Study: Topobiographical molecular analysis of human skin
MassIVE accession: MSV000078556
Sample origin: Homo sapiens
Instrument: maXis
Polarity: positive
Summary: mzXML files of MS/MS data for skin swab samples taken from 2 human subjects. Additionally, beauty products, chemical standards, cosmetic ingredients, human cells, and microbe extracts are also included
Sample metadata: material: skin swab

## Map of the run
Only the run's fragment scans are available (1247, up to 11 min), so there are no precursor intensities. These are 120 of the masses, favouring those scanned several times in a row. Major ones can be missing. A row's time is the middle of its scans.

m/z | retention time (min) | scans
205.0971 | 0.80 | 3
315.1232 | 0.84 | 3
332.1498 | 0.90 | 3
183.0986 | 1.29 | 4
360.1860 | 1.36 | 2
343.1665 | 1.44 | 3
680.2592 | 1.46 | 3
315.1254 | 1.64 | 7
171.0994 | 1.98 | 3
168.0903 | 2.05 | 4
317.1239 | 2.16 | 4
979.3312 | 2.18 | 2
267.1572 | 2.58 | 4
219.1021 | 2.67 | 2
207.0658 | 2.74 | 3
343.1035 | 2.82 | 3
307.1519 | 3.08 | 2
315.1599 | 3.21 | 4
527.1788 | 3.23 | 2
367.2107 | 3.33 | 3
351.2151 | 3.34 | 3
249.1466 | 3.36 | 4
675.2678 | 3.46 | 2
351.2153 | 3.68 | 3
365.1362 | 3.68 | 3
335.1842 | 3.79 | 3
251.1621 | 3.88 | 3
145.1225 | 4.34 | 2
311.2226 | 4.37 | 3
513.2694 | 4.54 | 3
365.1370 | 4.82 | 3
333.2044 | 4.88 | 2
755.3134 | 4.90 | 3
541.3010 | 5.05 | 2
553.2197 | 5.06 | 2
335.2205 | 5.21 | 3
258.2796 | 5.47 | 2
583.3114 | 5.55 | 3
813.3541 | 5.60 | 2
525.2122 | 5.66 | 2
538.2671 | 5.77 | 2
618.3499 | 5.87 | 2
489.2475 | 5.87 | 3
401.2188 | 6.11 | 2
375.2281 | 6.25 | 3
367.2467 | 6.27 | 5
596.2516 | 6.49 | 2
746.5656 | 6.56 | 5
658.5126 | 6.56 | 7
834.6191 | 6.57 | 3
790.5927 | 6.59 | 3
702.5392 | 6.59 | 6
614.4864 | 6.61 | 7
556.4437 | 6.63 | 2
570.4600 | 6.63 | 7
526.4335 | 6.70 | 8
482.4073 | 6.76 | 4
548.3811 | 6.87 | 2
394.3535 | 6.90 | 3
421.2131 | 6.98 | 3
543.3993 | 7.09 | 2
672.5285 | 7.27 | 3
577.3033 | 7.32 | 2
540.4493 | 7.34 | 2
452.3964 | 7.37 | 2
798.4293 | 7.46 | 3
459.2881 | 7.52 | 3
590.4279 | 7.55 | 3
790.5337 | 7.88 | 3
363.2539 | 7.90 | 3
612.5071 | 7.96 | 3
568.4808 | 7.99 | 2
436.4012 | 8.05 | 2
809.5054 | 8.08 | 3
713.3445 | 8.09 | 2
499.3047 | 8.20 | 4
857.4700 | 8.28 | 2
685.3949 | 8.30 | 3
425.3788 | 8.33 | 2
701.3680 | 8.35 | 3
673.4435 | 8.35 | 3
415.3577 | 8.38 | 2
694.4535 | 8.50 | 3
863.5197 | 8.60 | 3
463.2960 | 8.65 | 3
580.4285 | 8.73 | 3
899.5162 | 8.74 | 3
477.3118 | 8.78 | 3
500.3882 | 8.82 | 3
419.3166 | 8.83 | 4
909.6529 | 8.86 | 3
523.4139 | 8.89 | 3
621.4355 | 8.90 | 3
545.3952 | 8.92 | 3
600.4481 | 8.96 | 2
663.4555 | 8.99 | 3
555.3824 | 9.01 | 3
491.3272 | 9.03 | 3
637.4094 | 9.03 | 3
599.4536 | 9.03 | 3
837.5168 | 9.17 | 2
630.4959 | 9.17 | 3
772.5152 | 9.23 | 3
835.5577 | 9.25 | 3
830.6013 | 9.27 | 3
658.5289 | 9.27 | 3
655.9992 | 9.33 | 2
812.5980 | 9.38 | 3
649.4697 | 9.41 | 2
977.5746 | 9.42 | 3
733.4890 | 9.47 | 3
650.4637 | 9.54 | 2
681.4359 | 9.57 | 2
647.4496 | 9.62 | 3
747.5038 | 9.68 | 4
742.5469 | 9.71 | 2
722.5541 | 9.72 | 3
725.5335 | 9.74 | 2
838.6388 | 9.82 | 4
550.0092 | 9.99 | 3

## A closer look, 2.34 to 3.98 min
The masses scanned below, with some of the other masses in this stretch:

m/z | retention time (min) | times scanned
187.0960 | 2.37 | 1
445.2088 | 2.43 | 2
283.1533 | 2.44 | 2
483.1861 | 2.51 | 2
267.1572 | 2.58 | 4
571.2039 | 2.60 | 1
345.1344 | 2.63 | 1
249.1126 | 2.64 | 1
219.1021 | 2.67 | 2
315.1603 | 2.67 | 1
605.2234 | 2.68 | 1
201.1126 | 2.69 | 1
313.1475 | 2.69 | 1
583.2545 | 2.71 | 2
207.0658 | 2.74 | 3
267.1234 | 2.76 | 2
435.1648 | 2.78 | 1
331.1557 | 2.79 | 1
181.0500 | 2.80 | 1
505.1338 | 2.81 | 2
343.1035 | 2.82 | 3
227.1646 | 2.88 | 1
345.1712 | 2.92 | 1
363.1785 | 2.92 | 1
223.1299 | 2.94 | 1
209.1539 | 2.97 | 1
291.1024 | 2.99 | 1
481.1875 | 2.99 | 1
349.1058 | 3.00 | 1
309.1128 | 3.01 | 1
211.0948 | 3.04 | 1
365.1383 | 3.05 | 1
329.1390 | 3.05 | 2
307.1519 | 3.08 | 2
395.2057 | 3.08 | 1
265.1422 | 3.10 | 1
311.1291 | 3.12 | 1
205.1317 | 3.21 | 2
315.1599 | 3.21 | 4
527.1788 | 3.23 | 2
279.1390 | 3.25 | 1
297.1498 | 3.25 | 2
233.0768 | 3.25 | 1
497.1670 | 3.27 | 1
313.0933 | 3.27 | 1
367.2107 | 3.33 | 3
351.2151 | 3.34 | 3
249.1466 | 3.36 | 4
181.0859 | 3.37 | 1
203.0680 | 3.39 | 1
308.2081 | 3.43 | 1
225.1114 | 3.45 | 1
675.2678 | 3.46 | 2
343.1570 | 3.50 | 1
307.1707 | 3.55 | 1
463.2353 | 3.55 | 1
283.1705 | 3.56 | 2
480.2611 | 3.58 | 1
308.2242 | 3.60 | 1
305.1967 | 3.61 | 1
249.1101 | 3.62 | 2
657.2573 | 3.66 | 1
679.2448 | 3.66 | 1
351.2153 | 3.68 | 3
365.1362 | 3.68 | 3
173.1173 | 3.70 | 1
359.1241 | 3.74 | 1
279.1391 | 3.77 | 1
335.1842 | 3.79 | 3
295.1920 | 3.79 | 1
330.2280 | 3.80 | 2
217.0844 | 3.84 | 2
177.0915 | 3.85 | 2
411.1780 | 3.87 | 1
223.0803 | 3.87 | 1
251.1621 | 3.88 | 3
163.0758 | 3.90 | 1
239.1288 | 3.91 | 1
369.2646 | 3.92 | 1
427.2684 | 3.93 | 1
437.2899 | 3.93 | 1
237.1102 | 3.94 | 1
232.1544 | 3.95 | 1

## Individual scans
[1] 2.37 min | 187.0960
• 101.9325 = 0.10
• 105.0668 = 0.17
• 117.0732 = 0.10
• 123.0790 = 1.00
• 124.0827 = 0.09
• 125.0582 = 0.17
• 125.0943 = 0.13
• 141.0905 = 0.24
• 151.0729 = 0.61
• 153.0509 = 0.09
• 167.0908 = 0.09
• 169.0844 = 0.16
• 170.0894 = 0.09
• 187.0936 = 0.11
The ion is C9H15O4+.
Peak assignments:
  123.0790 C8H11O+ (CH2O2 + H2O lost)
  125.0582 C7H9O2+ (C2H6O2 lost)
  125.0943 C8H13O+ (CH2O3 lost)
  141.0905 C8H13O2+ (CH2O2 lost)
  151.0729 C9H11O2+ (2 H2O lost)
  169.0844 C9H13O3+ (H2O lost)
  187.0936 precursor
Ranked candidates for C9H14O4 [M+H]+:
  dihydroaspyrone, CC(O)CC1=CC(O)C(C)OC1=O, p=14%
  CC1CC2C(O)CCC2(O)C(=O)O1, p=5%
  not listed, p=81%

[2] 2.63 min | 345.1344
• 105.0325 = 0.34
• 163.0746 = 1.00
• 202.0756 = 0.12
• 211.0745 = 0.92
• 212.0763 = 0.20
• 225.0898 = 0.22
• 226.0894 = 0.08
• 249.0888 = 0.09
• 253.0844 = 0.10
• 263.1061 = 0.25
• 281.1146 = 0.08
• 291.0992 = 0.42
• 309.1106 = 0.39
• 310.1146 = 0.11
Ion C19H21O6+, likely [M+H]+ of C19H20O6; structure open.
Peak assignments:
  105.0325 C7H5O+
  163.0746 C10H11O2+ (C9H10O4 lost)
  211.0745 C14H11O2+ (C5H10O4 lost)
  225.0898 C15H13O2+ (C4H8O4 lost)
  249.0888 C17H13O2+
  253.0844 C16H13O3+ (C3H8O3 lost)
  263.1061 C18H15O2+
  281.1146 C18H17O3+ (CH2O2 + H2O lost)
  291.0992 C19H15O3+ (3 H2O lost)
  309.1106 C19H17O4+ (2 H2O lost)
Ranked candidates for C19H20O6 [M+H]+:
  carpinontriol B, O=C1CCc2ccc(O)c(c2)-c2cc(ccc2O)CC(O)C(O)C1O, p=13%
  Carpinontriol A, O=C1CC(O)C(O)Cc2ccc(O)c(c2)-c2cc(ccc2O)CC1O, p=11%
  O=C1CC(O)Cc2ccc(O)c(c2)-c2cc(ccc2O)CC(O)C1O, p=4%
  not listed, p=72%

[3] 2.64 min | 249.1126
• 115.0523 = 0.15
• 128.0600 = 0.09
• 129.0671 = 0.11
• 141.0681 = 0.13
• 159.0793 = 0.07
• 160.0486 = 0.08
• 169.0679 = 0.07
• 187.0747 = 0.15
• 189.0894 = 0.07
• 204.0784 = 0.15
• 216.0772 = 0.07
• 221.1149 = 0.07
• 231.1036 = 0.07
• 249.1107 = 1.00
The ion is C14H17O4+.
Peak assignments:
  115.0523 C9H7+ (C5H10O4 lost)
  141.0681 C11H9+ (C3H8O4 lost)
  159.0793 C11H11O+ (C3H6O3 lost)
  187.0747 C12H11O2+ (C2H6O2 lost)
  189.0894 C12H13O2+ (C2H4O2 lost)
  221.1149 C13H17O3+ (CO lost)
  249.1107 precursor

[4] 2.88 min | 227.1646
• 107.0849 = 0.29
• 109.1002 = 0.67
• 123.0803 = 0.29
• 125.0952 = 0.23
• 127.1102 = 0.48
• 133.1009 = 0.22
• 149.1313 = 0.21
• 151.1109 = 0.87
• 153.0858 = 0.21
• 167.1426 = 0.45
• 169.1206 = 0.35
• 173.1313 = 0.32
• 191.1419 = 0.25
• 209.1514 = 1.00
Ion C13H23O3+, likely [M+H]+ of C13H22O3; structure open.
Peak assignments:
  107.0849 C8H11+ (C5H12O3 lost)
  109.1002 C8H13+ (C5H10O3 lost)
  123.0803 C8H11O+ (C5H12O2 lost)
  125.0952 C8H13O+ (C5H10O2 lost)
  127.1102 C8H15O+ (C5H8O2 lost)
  133.1009 C10H13+
  149.1313 C11H17+ (C2H6O3 lost)
  151.1109 C10H15O+ (C3H8O2 lost)
  167.1426 C11H19O+ (C2H4O2 lost)
  169.1206 C10H17O2+ (C3H6O lost)
  173.1313 C13H17+ (3 H2O lost)
  191.1419 C13H19O+ (2 H2O lost)
  209.1514 C13H21O2+ (H2O lost)

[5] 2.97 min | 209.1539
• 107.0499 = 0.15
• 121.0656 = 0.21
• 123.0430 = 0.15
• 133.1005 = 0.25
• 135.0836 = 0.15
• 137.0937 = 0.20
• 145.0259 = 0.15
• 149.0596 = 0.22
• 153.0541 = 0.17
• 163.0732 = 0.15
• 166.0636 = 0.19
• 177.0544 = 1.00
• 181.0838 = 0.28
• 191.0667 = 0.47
Ion formula probably C13H21O2+. Some main peaks are unassigned, so the spectrum may be mixed.

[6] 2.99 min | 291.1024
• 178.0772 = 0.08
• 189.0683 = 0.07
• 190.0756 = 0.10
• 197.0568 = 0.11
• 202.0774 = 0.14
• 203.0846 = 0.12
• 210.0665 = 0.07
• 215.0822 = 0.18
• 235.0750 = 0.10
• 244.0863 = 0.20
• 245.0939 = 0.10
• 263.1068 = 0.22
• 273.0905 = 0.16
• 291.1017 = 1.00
Ion formula probably C19H15O3+.
Peak assignments:
  189.0683 C15H9+ (C4H6O3 lost)
  197.0568 C13H9O2+ (C6H6O lost)
  203.0846 C16H11+ (C3H4O3 lost)
  215.0822 C17H11+ (C2H4O3 lost)
  235.0750 C16H11O2+ (C3H4O lost)
  245.0939 C18H13O+ (CH2O2 lost)
  263.1068 C18H15O2+ (CO lost)
  273.0905 C19H13O2+ (H2O lost)
  291.1017 precursor

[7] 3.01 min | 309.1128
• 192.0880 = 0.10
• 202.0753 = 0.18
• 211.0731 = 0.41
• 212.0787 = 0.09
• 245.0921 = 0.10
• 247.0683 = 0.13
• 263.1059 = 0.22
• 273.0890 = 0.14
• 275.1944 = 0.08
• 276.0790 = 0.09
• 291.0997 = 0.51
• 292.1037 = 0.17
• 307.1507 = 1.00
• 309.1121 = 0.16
Ion formula probably C19H17O4+.
Peak assignments:
  211.0731 C14H11O2+ (C5H6O2 lost)
  245.0921 C18H13O+ (CH2O2 + H2O lost)
  263.1059 C18H15O2+ (CH2O2 lost)
  273.0890 C19H13O2+ (2 H2O lost)
  291.0997 C19H15O3+ (H2O lost)
  309.1121 precursor

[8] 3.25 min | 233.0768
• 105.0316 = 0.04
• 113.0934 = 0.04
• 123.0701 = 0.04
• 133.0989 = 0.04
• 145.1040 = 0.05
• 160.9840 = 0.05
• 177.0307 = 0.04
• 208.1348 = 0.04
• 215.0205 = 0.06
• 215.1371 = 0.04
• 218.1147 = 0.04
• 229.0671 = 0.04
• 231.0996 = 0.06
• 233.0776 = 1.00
The ion is C11H14NaO4+. This ion alone may not settle the call.

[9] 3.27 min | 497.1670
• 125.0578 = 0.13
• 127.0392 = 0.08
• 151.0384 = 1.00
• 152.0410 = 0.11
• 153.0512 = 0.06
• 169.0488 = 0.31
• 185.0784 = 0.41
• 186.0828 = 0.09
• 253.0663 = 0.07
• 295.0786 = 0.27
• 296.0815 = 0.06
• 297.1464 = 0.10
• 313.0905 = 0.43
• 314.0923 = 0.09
Ion C23H29O12+, likely [M+H]+ of C23H28O12; structure open.
Peak assignments:
  125.0578 C7H9O2+
  127.0392 C6H7O3+
  151.0384 C8H7O3+
  169.0488 C8H9O4+
  185.0784 C9H13O4+
  295.0786 C14H15O7+
  297.1464 C19H21O3+
  313.0905 C14H17O8+ (C9H12O4 lost)
Ranked candidates for C23H28O12 [M+H]+:
  COc1cc(C(=O)OCC2OC(Oc3cc(OC)c(OC)c(OC)c3)C(O)C(O)C2O)ccc1O, p=52%
  not listed, p=48%

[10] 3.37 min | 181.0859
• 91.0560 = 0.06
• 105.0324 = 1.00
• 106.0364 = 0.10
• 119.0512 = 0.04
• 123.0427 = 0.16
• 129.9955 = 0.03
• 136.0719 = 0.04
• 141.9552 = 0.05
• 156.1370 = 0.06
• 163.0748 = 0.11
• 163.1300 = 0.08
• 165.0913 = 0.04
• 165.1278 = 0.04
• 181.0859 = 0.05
Ion C10H13O3+, likely [M+H]+ of C10H12O3; structure open.
Peak assignments:
  105.0324 C7H5O+ (C3H8O2 lost)
  123.0427 C7H7O2+ (C3H6O lost)
  163.0748 C10H11O2+ (H2O lost)
  181.0859 precursor
Ranked candidates for C10H12O3 [M+H]+:
  2-hydroxypropyl benzoate, CC(O)COC(=O)c1ccccc1, p=38%
  1-hydroxypropan-2-yl benzoate, CC(CO)OC(=O)c1ccccc1, p=4%
  not listed, p=58%

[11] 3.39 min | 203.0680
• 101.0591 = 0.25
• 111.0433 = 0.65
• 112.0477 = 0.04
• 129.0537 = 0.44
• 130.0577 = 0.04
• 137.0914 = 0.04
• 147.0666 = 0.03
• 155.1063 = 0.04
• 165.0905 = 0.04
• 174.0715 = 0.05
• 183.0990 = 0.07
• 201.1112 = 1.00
Appears at about the same time as scan 10, and together they fit one molecule, C10H12O3, as [M+H]+ there and [M+Na]+ here. That would make the ion C10H12NaO3+.
Peak assignments:
  101.0591 C5H9O2+ (C5H3NaO lost)
  111.0433 C6H7O2+ (C4H5NaO lost)
  129.0537 C6H9O3+ (C4H3Na lost)

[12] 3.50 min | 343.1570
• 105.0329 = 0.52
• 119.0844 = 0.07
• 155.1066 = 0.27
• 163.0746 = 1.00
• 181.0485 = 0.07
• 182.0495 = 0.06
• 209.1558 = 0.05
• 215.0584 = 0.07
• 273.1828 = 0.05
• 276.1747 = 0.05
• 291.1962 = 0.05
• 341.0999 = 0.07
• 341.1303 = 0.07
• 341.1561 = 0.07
Tentatively Di(propylene glycol) dibenzoate, CC(COCC(C)OC(=O)c1ccccc1)OC(=O)c1ccccc1 or a related isomer (C20H22O5, [M+H]+).
Peak assignments:
  105.0329 C7H5O+
  119.0844 C9H11+
  155.1066 C9H15O2+ (C11H8O3 lost)
  163.0746 C10H11O2+ (C10H12O3 lost)
  181.0485 C9H9O4+ (C11H14O lost)
Ranked candidates for C20H22O5 [M+H]+:
  Di(propylene glycol) dibenzoate, CC(COCC(C)OC(=O)c1ccccc1)OC(=O)c1ccccc1, p=43%
  2-(2-benzoyloxypropoxy)propyl benzoate, CC(COC(=O)c1ccccc1)OCC(C)OC(=O)c1ccccc1, p=19%
  3-(3-benzoyloxypropoxy)propyl benzoate, O=C(OCCCOCCCOC(=O)c1ccccc1)c1ccccc1, p=9%
  not listed, p=29%

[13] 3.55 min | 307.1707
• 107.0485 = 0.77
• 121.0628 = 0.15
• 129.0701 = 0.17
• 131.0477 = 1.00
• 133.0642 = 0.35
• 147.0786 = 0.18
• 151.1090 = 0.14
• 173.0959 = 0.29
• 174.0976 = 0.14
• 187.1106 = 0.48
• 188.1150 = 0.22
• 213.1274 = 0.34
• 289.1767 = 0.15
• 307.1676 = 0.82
The ion is C21H23O2+.
Peak assignments:
  107.0485 C7H7O+
  121.0628 C8H9O+ (C13H14O lost)
  129.0701 C10H9+ (C11H14O2 lost)
  131.0477 C9H7O+ (C12H16O lost)
  133.0642 C9H9O+ (C12H14O lost)
  147.0786 C10H11O+ (C11H12O lost)
  173.0959 C12H13O+ (C9H10O lost)
  187.1106 C13H15O+ (C8H8O lost)
  213.1274 C15H17O+ (C6H6O lost)
  307.1676 precursor

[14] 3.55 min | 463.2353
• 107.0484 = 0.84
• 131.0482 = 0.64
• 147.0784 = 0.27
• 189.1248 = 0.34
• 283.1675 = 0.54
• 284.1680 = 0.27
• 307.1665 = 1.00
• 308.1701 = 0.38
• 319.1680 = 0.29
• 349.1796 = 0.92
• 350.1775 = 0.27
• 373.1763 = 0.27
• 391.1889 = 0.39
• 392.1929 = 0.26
Ion C25H35O8+, likely [M+H]+ of C25H34O8; structure open.
Peak assignments:
  107.0484 C7H7O+
  131.0482 C9H7O+
  147.0784 C10H11O+
  189.1248 C13H17O+
  283.1675 C19H23O2+ (C6H12O6 lost)
  319.1680 C22H23O2+
  373.1763 C25H25O3+
  391.1889 C25H27O4+
Ranked candidates for C25H34O8 [M+H]+:
  OCC1OC(OC(CCCCc2ccc(O)cc2)CCc2ccc(O)cc2)C(O)C(O)C1O, p=10%
  not listed, p=90%

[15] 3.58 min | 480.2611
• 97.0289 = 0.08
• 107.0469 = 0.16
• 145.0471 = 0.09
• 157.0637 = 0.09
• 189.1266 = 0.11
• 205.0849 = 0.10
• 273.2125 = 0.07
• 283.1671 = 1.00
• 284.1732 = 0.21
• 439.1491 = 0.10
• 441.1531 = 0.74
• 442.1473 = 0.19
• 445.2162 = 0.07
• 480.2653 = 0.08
Ion formula probably C25H38NO8+.
Peak assignments:
  97.0289 C5H5O2+
  107.0469 C7H7O+
  145.0471 C6H9O4+
  157.0637 C11H9O+
  189.1266 C13H17O+
  205.0849 C12H13O3+
  283.1671 C19H23O2+ (C6H15NO6 lost)
  445.2162 C25H33O7+ (H2O + NH3 lost)
Ranked candidates for C25H34O8 [M+NH4]+:
  OCC1OC(OC(CCCCc2ccc(O)cc2)CCc2ccc(O)cc2)C(O)C(O)C1O, p=20%
  not listed, p=80%

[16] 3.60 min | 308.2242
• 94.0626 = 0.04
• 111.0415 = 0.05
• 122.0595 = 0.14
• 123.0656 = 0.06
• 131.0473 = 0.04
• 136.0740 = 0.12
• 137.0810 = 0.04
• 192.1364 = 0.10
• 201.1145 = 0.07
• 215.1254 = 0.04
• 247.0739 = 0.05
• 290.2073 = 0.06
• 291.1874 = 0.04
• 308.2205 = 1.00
Ion formula probably C18H30NO3+. This scan alone may not settle the call.
Peak assignments:
  111.0415 C6H7O2+ (C12H23NO lost)
  122.0595 C7H8NO+ (C11H22O2 lost)
  131.0473 C9H7O+
  136.0740 C8H10NO+ (C10H20O2 lost)
  192.1364 C12H18NO+ (C6H12O2 lost)
  290.2073 C18H28NO2+ (H2O lost)
  308.2205 precursor

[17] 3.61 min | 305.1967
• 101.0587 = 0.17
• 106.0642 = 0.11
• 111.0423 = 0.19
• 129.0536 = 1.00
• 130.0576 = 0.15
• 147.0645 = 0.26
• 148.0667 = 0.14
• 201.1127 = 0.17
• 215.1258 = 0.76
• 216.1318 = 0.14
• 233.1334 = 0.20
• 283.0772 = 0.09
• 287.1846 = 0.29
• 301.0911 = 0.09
Ion formula probably C15H29O6+.
Peak assignments:
  101.0587 C5H9O2+
  111.0423 C6H7O2+
  129.0536 C6H9O3+ (C9H20O3 lost)
  147.0645 C6H11O4+ (C9H18O2 lost)
  201.1127 C10H17O4+ (C5H12O2 lost)
  215.1258 C11H19O4+ (C4H10O2 lost)
  287.1846 C15H27O5+ (H2O lost)
Ranked candidates for C15H28O6 [M+H]+:
  CCCC(C(=O)OC(C)C(C)O)C(=O)OC(C)C(C)(C)O, p=15%
  6-(dibutoxymethoxy)-6-oxohexanoic acid, CCCCOC(OCCCC)OC(=O)CCCCC(=O)O, p=4%
  not listed, p=81%

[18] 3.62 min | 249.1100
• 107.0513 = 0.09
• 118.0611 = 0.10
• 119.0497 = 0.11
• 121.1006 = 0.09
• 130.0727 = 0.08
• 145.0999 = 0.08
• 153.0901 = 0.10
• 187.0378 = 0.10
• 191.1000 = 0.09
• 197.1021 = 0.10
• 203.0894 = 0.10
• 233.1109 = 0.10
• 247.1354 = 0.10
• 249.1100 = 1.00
The ion is C12H18NaO4+. This ion alone may not settle the call.

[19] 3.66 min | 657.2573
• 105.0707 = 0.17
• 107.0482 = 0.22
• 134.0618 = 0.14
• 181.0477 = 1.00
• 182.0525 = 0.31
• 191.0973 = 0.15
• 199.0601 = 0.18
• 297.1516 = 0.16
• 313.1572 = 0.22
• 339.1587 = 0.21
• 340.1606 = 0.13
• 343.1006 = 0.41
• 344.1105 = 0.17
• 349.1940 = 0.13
Ion formula probably C34H41O13+. This scan alone may not settle the call.
Peak assignments:
  105.0707 C8H9+
  107.0482 C7H7O+
  181.0477 C9H9O4+
  199.0601 C9H11O5+
  297.1516 C12H25O8+
  313.1572 C23H21O+
  339.1587 C21H23O4+
  343.1006 C15H19O9+
  349.1940 C27H25+

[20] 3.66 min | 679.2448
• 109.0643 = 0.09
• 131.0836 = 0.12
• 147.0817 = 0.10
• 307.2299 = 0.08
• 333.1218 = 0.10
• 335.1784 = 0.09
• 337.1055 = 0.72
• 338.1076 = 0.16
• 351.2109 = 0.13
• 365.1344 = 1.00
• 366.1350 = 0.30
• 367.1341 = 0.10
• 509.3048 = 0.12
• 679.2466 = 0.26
Ion formula probably C35H35N8O5S+.
Peak assignments:
  109.0643 C7H9O+
  131.0836 C10H11+
  679.2466 precursor
Ranked candidates for C35H34N8O5S [M+H]+:
  [C-]#[N+]C(=Cc1cc2c(s1)-c1ccc(N(C)CCOC(=O)NCc3ccc(COc4nc(N)nc5nc[nH]c45)cc3)cc1C2(C)C)C(=O)OC, p=20%
  COC(=O)C(C#N)=Cc1cc2c(s1)-c1ccc(N(C)CCOC(=O)NCc3ccc(COc4nc(N)nc5nc[nH]c45)cc3)cc1C2(C)C, p=13%
  not listed, p=67%

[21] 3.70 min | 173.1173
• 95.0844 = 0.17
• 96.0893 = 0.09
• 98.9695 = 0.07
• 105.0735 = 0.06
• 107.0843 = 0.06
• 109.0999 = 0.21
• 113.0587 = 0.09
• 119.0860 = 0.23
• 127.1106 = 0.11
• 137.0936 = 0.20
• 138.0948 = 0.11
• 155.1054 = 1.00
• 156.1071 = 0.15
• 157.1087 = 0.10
Ion formula probably C9H17O3+. This scan alone may not settle the call.
Peak assignments:
  95.0844 C7H11+ (C2H6O3 lost)
  107.0843 C8H11+
  109.0999 C8H13+ (CH2O2 + H2O lost)
  113.0587 C6H9O2+ (C3H8O lost)
  119.0860 C9H11+ (3 H2O lost)
  127.1106 C8H15O+ (CH2O2 lost)
  137.0936 C9H13O+ (2 H2O lost)
  155.1054 C9H15O2+ (H2O lost)

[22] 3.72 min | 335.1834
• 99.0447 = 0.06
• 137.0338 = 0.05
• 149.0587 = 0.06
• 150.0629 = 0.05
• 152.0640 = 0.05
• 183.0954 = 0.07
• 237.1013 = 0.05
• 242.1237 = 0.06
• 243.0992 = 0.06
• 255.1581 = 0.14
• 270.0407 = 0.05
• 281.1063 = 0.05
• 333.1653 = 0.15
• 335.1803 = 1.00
Ion formula probably C17H28NaO5+. This ion alone may not settle the call.

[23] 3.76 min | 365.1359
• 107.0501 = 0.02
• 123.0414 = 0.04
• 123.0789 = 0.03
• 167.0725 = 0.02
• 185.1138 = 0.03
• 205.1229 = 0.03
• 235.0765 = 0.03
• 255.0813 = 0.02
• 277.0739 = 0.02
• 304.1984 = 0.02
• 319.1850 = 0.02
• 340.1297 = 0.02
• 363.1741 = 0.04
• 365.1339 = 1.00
Ion formula probably C20H22NaO5+.

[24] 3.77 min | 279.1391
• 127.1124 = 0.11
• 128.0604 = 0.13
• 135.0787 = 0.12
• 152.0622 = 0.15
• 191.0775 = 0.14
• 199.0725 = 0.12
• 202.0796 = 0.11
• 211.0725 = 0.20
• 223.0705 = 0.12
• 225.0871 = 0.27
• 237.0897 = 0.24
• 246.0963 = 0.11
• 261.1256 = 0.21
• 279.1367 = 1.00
Ion formula probably C19H19O2+. This scan alone may not settle the call.

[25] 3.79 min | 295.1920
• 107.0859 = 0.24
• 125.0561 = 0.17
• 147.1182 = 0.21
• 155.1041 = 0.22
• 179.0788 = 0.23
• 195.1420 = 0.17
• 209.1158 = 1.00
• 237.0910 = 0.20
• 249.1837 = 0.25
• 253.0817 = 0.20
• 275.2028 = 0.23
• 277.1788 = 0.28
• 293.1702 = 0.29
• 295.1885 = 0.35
Ion formula probably C17H27O4+.

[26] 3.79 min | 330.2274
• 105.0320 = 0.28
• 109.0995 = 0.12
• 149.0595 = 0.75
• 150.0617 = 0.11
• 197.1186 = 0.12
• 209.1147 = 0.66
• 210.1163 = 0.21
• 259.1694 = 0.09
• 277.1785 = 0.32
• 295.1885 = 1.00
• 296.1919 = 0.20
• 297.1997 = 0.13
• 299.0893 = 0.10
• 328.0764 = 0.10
Ion formula probably C17H32NO5+.
Peak assignments:
  105.0320 C7H5O+
  109.0995 C8H13+
  149.0595 C9H9O2+
  259.1694 C17H23O2+
  277.1785 C17H25O3+ (2 H2O + NH3 lost)
  295.1885 C17H27O4+ (H2O + NH3 lost)

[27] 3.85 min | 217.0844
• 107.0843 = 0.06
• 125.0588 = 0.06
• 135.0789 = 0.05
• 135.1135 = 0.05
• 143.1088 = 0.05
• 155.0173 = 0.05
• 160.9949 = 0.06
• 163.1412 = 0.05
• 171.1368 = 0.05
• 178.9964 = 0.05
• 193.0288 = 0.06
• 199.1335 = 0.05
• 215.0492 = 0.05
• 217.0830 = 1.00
The ion is C11H14NaO3+. This ion alone may not settle the call.

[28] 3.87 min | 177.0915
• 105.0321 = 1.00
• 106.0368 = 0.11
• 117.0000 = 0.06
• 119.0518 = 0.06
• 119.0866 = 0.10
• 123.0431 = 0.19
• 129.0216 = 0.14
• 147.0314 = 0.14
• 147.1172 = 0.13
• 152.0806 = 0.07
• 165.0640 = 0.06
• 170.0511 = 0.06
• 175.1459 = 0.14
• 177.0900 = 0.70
Ion formula probably C11H13O2+.
Peak assignments:
  105.0321 C7H5O+ (C4H8O lost)
  119.0866 C9H11+ (C2H2O2 lost)
  123.0431 C7H7O2+ (C4H6 lost)
  177.0900 precursor
Ranked candidates for C11H12O2 [M+H]+:
  3-hydroxy-1-phenylpent-3-en-1-one, CC=C(O)CC(=O)c1ccccc1, p=14%
  1-phenylpentane-1,3-dione, CCC(=O)CC(=O)c1ccccc1, p=3%
  not listed, p=83%

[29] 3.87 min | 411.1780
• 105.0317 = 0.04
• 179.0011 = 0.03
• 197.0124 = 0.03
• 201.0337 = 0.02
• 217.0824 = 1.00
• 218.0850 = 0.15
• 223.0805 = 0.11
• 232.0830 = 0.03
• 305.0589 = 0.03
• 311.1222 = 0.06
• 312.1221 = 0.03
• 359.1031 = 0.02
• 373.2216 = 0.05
Ion formula probably C22H28NaO6+.
Peak assignments:
  311.1222 C17H20NaO4+ (C5H8O2 lost)

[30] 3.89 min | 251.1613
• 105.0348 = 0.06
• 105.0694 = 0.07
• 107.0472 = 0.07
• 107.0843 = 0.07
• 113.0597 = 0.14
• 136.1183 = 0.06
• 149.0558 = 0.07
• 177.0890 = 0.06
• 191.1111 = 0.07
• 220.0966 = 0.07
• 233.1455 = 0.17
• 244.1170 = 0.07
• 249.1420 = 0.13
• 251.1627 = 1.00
Ion formula probably C15H23O3+. This scan alone may not settle the call.

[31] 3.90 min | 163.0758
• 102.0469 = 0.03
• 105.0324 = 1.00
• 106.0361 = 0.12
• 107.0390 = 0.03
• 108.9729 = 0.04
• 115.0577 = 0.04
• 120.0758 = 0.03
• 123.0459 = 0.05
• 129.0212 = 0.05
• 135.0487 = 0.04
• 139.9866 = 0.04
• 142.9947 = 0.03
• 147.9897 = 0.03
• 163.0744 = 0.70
Ion C10H11O2+, likely [M+H]+ of C10H10O2; structure open. This scan alone may not settle the call.
Peak assignments:
  105.0324 C7H5O+ (C3H6O lost)
  163.0744 precursor
Ranked candidates for C10H10O2 [M+H]+:
  Benzoylacetone, CC(=O)CC(=O)c1ccccc1, p=31%
  Allyl benzoate, C=CCOC(=O)c1ccccc1, p=8%
  not listed, p=61%

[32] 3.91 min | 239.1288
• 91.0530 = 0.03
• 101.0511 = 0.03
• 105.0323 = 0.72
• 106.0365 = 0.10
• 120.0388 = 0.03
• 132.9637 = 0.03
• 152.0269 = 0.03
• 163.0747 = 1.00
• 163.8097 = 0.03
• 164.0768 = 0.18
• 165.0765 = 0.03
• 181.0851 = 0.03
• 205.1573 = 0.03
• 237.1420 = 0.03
Ion C13H19O4+, likely [M+H]+ of C13H18O4; structure open. This scan alone may not settle the call.
Peak assignments:
  105.0323 C7H5O+ (C6H14O3 lost)
  163.0747 C10H11O2+ (C3H8O2 lost)
Ranked candidates for C13H18O4 [M+H]+:
  1-(2-hydroxypropoxy)propan-2-yl benzoate, CC(O)COCC(C)OC(=O)c1ccccc1, p=16%
  1-(1-hydroxypropan-2-yloxy)propan-2-yl benzoate, CC(CO)OCC(C)OC(=O)c1ccccc1, p=7%
  2-(2-hydroxypropoxy)propyl benzoate, CC(O)COC(C)COC(=O)c1ccccc1, p=7%
  3-(3-hydroxypropoxy)propyl benzoate, O=C(OCCCOCCCO)c1ccccc1, p=5%
  2-(1-hydroxypropan-2-yloxy)propyl benzoate, CC(CO)OC(C)COC(=O)c1ccccc1, p=4%
  not listed, p=61%

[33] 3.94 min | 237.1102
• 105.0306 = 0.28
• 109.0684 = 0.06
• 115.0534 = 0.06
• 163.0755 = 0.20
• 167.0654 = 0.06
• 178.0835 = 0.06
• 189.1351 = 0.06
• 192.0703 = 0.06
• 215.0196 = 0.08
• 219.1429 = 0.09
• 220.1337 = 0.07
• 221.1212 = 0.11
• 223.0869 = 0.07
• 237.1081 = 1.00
Ion formula probably C13H17O4+. This scan alone may not settle the call.

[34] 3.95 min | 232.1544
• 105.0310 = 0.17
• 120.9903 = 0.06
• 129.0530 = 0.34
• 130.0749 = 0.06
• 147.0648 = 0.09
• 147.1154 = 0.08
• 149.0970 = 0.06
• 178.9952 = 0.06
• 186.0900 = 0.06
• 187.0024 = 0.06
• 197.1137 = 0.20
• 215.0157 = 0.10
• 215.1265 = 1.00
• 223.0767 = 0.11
Ion formula probably C11H22NO4+.
Peak assignments:
  129.0530 C6H9O3+ (C5H13NO lost)
  147.0648 C6H11O4+ (C5H11N lost)
  149.0970 C10H13O+
  215.1265 C11H19O4+ (NH3 lost)

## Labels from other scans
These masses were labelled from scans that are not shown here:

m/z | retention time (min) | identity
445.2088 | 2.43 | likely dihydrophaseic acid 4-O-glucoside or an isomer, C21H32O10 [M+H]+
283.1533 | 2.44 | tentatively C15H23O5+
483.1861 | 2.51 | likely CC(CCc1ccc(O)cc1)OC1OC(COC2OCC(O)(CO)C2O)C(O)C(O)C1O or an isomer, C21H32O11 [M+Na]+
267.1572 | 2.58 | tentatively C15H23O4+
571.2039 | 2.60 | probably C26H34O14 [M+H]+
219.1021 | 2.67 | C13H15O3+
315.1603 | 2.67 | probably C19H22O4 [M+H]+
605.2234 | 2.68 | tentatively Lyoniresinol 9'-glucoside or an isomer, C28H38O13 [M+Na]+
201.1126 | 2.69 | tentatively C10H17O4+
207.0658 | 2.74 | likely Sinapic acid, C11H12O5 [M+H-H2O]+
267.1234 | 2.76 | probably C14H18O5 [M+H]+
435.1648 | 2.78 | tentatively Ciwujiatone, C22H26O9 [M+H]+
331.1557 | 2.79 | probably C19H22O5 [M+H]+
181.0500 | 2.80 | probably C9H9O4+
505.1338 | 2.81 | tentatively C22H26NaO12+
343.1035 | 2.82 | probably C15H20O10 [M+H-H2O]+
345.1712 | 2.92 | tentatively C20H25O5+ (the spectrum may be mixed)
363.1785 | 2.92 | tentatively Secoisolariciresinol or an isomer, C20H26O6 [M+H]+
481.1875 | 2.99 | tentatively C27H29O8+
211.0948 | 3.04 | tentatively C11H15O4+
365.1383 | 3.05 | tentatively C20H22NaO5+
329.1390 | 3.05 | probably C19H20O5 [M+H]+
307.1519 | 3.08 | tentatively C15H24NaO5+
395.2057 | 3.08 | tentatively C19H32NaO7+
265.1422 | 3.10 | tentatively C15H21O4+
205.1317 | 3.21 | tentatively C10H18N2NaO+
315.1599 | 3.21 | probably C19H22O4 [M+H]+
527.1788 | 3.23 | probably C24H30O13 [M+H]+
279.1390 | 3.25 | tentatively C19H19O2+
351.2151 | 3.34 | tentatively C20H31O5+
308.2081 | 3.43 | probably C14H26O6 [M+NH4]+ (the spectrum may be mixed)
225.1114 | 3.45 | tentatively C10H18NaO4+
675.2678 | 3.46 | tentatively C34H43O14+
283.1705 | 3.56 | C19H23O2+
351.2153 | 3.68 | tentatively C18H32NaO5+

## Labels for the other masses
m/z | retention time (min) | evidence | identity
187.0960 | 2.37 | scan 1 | C9H15O4+
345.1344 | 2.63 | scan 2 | probably C19H20O6 [M+H]+
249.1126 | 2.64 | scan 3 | C14H17O4+
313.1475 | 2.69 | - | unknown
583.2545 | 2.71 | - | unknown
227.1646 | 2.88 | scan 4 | probably C13H22O3 [M+H]+
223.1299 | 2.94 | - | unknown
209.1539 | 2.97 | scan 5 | tentatively C13H21O2+ (the spectrum may be mixed)
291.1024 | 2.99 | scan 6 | tentatively C19H15O3+
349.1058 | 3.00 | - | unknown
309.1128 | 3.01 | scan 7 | tentatively C19H17O4+
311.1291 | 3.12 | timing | probably [M+H-H2O]+ of the molecule that gives 329.1390 (C19H20O5)
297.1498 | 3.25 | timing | probably [M+H-H2O]+ of the molecule that gives 315.1599 (C19H22O4)
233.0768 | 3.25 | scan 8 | probably C11H14NaO4+
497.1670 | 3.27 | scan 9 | probably C23H28O12 [M+H]+
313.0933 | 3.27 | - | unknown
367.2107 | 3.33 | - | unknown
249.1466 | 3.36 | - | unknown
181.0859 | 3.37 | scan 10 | probably C10H12O3 [M+H]+
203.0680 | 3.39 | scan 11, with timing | probably [M+Na]+ of the molecule that gives 181.0859 (C10H12O3)
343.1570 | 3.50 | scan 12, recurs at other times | tentatively Di(propylene glycol) dibenzoate or an isomer, C20H22O5 [M+H]+, usually a lab contaminant (perhaps background, or a peak's tail)
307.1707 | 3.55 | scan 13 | C21H23O2+
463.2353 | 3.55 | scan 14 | probably C25H34O8 [M+H]+
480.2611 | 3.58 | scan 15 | tentatively C25H38NO8+
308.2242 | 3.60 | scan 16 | tentatively C18H30NO3+
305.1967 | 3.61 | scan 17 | tentatively C15H29O6+
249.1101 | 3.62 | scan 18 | probably C12H18NaO4+
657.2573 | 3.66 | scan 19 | tentatively C34H41O13+
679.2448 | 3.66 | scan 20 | tentatively C35H35N8O5S+
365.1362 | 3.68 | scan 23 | tentatively C20H22NaO5+
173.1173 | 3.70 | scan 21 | tentatively C9H17O3+
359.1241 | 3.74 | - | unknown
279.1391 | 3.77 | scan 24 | tentatively C19H19O2+
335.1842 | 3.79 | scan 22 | tentatively C17H28NaO5+
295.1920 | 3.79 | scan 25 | tentatively C17H27O4+
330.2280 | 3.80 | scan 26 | tentatively C17H32NO5+
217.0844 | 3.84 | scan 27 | probably C11H14NaO3+
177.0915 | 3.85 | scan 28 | tentatively C11H13O2+
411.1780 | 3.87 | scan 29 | tentatively C22H28NaO6+
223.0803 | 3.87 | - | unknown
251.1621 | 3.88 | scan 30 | tentatively C15H23O3+
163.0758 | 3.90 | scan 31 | probably C10H10O2 [M+H]+
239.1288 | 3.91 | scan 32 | probably C13H18O4 [M+H]+
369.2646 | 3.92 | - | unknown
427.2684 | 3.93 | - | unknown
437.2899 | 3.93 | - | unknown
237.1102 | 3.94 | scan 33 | tentatively C13H17O4+
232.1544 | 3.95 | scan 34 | tentatively C11H22NO4+

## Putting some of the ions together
- At 3.05 min, 2 masses probably come from one molecule, C19H20O5: 329.1390 [M+H]+ and 311.1291 [M+H-H2O]+.
- At 3.21 min, 2 masses probably come from one molecule, C19H22O4: 315.1599 [M+H]+ and 297.1498 [M+H-H2O]+.
- At 3.37 min, 2 masses probably come from one molecule, C10H12O3: 181.0859 [M+H]+ and 203.0680 [M+Na]+.